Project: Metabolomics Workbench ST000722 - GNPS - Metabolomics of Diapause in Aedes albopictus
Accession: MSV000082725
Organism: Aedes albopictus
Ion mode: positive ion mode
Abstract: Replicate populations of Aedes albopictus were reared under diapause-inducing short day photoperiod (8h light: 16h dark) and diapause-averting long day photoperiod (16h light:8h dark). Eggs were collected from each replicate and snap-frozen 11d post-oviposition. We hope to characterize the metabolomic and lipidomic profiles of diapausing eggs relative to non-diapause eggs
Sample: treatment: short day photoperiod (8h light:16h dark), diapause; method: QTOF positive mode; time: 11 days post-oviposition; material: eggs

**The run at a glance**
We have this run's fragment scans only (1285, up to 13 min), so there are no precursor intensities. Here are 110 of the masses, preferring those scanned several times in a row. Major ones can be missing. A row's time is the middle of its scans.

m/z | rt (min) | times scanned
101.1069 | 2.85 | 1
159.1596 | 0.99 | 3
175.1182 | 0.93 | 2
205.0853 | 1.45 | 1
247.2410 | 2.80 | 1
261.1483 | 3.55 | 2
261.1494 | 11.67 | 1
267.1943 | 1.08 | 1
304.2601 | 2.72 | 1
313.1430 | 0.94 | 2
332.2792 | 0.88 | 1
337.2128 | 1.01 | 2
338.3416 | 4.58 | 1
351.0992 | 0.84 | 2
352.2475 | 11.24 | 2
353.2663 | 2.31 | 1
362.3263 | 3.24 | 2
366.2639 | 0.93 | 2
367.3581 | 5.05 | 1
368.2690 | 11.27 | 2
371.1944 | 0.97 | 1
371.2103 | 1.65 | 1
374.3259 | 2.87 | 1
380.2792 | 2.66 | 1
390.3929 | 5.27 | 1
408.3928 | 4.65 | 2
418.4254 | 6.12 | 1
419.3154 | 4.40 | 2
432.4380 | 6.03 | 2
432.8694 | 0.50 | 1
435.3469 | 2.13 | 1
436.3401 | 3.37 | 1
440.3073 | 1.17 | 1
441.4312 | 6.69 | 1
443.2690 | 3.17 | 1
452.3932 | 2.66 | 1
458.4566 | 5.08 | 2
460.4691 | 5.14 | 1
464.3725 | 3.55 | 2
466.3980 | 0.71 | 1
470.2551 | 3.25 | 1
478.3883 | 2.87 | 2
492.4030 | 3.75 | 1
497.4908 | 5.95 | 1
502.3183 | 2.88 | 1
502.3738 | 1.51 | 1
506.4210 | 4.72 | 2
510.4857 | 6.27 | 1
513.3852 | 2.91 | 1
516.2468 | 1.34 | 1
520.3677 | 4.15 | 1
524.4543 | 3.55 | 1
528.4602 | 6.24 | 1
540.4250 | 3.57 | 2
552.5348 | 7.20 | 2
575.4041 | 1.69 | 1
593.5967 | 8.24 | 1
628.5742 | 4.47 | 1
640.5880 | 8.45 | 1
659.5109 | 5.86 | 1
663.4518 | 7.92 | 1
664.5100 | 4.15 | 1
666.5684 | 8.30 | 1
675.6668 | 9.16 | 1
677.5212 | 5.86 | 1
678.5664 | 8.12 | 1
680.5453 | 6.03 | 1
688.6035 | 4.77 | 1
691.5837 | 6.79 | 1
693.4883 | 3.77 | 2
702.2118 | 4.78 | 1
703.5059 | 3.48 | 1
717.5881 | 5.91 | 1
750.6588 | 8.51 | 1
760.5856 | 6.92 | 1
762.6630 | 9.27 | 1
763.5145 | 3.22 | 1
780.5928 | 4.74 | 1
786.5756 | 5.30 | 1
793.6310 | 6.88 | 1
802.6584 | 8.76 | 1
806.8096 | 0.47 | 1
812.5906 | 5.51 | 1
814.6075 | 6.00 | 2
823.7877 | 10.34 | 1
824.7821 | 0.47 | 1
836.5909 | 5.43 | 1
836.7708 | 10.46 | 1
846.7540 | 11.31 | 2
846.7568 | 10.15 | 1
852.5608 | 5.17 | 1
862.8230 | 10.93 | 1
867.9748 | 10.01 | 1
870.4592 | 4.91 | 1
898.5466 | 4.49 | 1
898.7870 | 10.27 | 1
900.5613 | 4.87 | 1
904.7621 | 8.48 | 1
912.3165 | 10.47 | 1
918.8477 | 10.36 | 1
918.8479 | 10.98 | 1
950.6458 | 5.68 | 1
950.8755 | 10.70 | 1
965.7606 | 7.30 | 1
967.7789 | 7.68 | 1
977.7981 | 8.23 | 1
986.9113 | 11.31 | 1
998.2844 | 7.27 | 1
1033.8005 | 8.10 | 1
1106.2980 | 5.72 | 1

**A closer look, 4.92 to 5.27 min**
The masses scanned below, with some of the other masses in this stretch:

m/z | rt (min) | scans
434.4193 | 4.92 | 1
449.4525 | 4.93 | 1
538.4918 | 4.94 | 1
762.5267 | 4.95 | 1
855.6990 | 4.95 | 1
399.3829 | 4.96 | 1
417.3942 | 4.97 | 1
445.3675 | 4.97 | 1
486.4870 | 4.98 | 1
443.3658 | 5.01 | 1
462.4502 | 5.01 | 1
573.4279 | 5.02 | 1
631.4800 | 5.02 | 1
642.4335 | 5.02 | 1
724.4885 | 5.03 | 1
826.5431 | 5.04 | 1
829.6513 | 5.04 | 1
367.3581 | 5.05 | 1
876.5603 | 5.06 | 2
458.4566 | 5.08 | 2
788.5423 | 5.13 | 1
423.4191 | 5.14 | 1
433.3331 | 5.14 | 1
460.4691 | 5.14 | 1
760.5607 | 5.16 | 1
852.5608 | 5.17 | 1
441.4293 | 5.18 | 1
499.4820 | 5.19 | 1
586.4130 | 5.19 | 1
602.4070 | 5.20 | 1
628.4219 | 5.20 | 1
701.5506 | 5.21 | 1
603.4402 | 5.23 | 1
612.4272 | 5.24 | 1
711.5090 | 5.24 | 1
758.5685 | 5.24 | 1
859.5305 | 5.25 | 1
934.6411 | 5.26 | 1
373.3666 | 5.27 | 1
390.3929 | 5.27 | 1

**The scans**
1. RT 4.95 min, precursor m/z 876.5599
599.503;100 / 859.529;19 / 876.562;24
A weak lead: PI 36:4, C45H79O13P, [M+NH4]+.
Fragment ions:
599.503 C39H67O4+
859.529 C45H80O13P+ (loss of NH3)
876.562 C45H83NO13P+ (precursor)

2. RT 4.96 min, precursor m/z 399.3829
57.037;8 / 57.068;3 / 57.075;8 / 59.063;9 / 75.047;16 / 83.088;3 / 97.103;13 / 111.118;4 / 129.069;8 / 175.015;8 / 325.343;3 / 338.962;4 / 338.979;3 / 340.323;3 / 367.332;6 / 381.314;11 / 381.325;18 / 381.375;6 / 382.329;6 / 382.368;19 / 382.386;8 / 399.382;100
Ion formula C25H51O3+; adduct and structure open. A better scan would help confirm this.

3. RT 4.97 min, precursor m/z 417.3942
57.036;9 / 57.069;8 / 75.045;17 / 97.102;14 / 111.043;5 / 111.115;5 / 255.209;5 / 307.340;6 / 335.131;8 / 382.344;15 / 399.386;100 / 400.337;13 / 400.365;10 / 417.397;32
Ion C25H53O4+, likely [M+H]+ of C25H52O4; structure open.

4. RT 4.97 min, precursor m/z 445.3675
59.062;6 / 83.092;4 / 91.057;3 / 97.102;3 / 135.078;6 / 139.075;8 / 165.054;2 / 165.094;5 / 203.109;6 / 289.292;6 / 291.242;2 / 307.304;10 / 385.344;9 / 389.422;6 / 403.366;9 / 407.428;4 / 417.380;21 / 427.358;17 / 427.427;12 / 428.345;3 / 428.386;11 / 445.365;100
Tentative composition C29H49O3+.

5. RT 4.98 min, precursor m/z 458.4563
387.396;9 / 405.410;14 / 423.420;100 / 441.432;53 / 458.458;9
Ion formula C28H60NO3+; adduct and structure open.
Fragment ions:
387.396 C28H51+
405.410 C28H53O+ (loss of 2 H2O + NH3)
423.420 C28H55O2+ (loss of H2O + NH3)
441.432 C28H57O3+ (loss of NH3)
458.458 C28H60NO3+ (precursor)

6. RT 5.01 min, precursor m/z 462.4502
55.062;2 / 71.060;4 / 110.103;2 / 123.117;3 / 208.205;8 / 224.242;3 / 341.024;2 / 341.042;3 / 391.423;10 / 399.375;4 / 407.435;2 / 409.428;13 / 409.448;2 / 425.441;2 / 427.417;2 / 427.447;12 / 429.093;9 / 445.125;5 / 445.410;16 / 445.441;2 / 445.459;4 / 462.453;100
Fragments with one fitting formula: 123.117 C9H15+, 71.060 C3H7N2+.

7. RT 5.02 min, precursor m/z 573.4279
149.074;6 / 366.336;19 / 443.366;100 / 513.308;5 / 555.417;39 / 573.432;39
Ion C31H61N2O5S+, likely [M+H]+ of C31H60N2O5S; structure open.
Fragment ions:
149.074 C5H13N2OS+
366.336 C23H44NO2+
443.366 C25H51N2O2S+
555.417 C31H59N2O4S+ (loss of H2O)
573.432 C31H61N2O5S+ (precursor)
Possible structures for C31H60N2O5S [M+H]+ (probability):
CCCCCCCCCCCCCCCCCCCC(=O)SCCNC(=O)CCNC(=O)C(O)C(C)(C)CO (in silico): 0.21
not listed: 0.79

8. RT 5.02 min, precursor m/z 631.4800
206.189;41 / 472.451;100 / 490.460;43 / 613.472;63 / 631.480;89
Likely the lipid PE-Cer 32:2;O2 (C34H67N2O6P, [M+H]+).
Fragment ions:
206.189 C14H24N+
472.451 C32H58NO+
490.460 C32H60NO2+
613.472 C34H66N2O5P+ (loss of H2O)
631.480 C34H68N2O6P+ (precursor)

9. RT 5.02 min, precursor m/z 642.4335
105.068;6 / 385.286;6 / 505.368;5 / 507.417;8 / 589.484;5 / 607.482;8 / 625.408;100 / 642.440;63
Tentative composition C38H60NO7+.
Fragment ions:
505.368 C34H49O3+
507.417 C35H55O2+
625.408 C38H57O7+ (loss of NH3)
642.440 C38H60NO7+ (precursor)
Possible structures for C38H56O7 [M+NH4]+ (probability):
CCCCCCCCCCCCCCCC(=O)OCC(O)C1OC(c2ccc(C)cc2)OC2COC(c3ccc(C)cc3)OC21 (in silico): 0.10
not listed: 0.90

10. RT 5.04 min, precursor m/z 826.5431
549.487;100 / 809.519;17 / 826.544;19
Ion C41H81NO13P+, likely [M+NH4]+ of C41H77O13P; structure open.
Fragment ions:
549.487 C35H65O4+
809.519 C41H78O13P+ (loss of NH3)
826.544 C41H81NO13P+ (precursor)

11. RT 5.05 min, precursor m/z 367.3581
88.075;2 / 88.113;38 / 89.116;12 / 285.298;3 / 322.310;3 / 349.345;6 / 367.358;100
Tentative composition C24H47O2+.

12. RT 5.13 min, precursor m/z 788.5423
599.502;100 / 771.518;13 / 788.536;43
PG 36:4, C42H75O10P, [M+NH4]+; phosphatidylglycerol (or its isomer BMP) by its class-specific fragments.
Fragment ions:
599.502 C39H67O4+
771.518 C42H76O10P+ (loss of NH3)
788.536 C42H79NO10P+ (precursor)

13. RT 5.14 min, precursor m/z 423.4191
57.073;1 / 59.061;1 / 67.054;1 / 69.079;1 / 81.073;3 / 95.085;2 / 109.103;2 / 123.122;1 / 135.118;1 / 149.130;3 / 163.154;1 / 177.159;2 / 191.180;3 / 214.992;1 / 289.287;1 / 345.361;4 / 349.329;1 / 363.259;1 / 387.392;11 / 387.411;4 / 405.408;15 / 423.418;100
A weak lead: FA 28:1, C28H54O2, [M+H]+.

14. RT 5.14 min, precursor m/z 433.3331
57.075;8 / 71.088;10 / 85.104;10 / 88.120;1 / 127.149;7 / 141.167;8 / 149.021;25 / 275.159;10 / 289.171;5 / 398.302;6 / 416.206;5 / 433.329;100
Tentative composition C27H45O4+. The call may need more than this one scan.

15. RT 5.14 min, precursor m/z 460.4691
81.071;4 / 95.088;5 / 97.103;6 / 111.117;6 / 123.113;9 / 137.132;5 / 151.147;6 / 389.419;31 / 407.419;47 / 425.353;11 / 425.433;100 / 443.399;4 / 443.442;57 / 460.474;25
Losses from the precursor: NH3 to 443.442, H2O + NH3 to 425.433. Fragments with one fitting formula: 137.132 C10H17+, 111.117 C8H15+.

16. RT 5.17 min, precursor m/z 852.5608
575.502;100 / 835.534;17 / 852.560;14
Ion C43H83NO13P+, likely [M+NH4]+ of C43H79O13P; structure open.
Fragment ions:
575.502 C37H67O4+
835.534 C43H80O13P+ (loss of NH3)
852.560 C43H83NO13P+ (precursor)

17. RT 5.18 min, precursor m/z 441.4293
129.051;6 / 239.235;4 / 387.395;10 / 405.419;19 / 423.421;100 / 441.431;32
Tentative composition C28H57O3+. A better scan would help confirm this.
Fragment ions:
239.235 C16H31O+
423.421 C28H55O2+ (loss of H2O)
441.431 C28H57O3+ (precursor)

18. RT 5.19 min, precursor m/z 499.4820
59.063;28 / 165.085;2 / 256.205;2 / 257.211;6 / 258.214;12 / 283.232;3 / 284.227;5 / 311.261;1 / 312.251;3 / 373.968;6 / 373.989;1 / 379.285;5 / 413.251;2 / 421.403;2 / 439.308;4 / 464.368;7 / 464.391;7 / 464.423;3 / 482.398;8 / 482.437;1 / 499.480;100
Tentative composition C30H63N2O3+. Another ion of the same compound would help confirm this.

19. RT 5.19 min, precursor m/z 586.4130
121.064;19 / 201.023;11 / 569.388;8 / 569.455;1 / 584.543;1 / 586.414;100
Ion formula C32H60NO6S+; adduct and structure open.
Fragment ions:
121.064 C8H9O+
201.023 C11H7NOS+•
569.388 C32H57O6S+ (loss of NH3)
586.414 C32H60NO6S+ (precursor)

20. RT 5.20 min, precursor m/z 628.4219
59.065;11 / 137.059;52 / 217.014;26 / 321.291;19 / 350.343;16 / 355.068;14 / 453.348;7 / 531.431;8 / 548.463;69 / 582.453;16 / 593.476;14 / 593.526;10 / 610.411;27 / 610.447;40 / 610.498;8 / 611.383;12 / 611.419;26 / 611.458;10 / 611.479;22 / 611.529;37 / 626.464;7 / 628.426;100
Losses from the precursor: H2O to 610.411, SO3 to 548.463.

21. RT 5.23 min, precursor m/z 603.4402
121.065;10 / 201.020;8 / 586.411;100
Ion formula C32H63N2O6S+; adduct and structure open. Another ion of the same compound would help confirm this.
Fragment ions:
121.065 C8H9O+
586.411 C32H60NO6S+ (loss of NH3)

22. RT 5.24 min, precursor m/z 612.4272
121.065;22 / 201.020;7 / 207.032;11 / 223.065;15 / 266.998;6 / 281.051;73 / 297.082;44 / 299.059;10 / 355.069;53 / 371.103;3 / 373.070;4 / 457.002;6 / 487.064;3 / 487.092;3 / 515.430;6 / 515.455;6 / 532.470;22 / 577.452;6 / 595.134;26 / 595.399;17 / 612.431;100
Losses from the precursor: NH3 to 595.399, SO3 to 532.470. Fragments with one fitting formula: 121.065 C8H9O+.

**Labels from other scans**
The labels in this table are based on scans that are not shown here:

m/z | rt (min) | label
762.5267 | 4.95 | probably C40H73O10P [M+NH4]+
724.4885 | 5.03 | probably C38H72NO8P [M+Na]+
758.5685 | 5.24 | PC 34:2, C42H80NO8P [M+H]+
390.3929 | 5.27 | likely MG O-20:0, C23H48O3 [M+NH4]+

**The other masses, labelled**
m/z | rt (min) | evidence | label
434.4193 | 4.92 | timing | probably [M+NH4]+ of the molecule that gives 417.3942 (C25H52O4)
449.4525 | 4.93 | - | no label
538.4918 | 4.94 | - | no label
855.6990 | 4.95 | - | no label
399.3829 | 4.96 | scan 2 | probably C25H51O3+
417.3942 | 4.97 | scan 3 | probably C25H52O4 [M+H]+
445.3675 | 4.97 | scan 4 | tentatively C29H49O3+
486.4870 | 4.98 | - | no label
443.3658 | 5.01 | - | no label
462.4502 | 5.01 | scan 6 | no label
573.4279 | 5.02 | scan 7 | probably C31H60N2O5S [M+H]+
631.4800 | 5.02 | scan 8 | likely PE-Cer 32:2;O2, C34H67N2O6P [M+H]+
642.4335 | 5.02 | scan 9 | tentatively C38H60NO7+
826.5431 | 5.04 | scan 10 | probably C41H77O13P [M+NH4]+
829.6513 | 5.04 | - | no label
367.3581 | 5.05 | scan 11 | tentatively C24H47O2+
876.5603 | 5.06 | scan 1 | tentatively PI 36:4, C45H79O13P [M+NH4]+
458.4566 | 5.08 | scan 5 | C28H60NO3+
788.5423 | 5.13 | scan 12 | PG 36:4 or its isomer BMP, C42H75O10P [M+NH4]+
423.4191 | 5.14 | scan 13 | tentatively FA 28:1, C28H54O2 [M+H]+
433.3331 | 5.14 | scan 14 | tentatively C27H45O4+
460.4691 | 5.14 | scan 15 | no label
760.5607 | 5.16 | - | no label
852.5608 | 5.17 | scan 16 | probably C43H79O13P [M+NH4]+
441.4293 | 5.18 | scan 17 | tentatively C28H57O3+
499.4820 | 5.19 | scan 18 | tentatively C30H63N2O3+
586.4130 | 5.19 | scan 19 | C32H60NO6S+
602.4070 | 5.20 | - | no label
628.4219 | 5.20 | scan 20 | no label
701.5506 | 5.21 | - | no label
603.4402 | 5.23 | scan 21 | probably C32H63N2O6S+
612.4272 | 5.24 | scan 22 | no label
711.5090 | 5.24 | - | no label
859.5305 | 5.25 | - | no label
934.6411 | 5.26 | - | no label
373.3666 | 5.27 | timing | probably [M+H]+ of the molecule that gives 390.3929 (likely MG O-20:0)

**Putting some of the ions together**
- At 4.97 min, 2 masses probably come from one molecule, C25H52O4: 417.3942 [M+H]+ and 434.4193 [M+NH4]+.
- At 5.27 min, 2 masses probably come from one molecule, likely MG O-20:0 (C23H48O3): 390.3929 [M+NH4]+ and 373.3666 [M+H]+.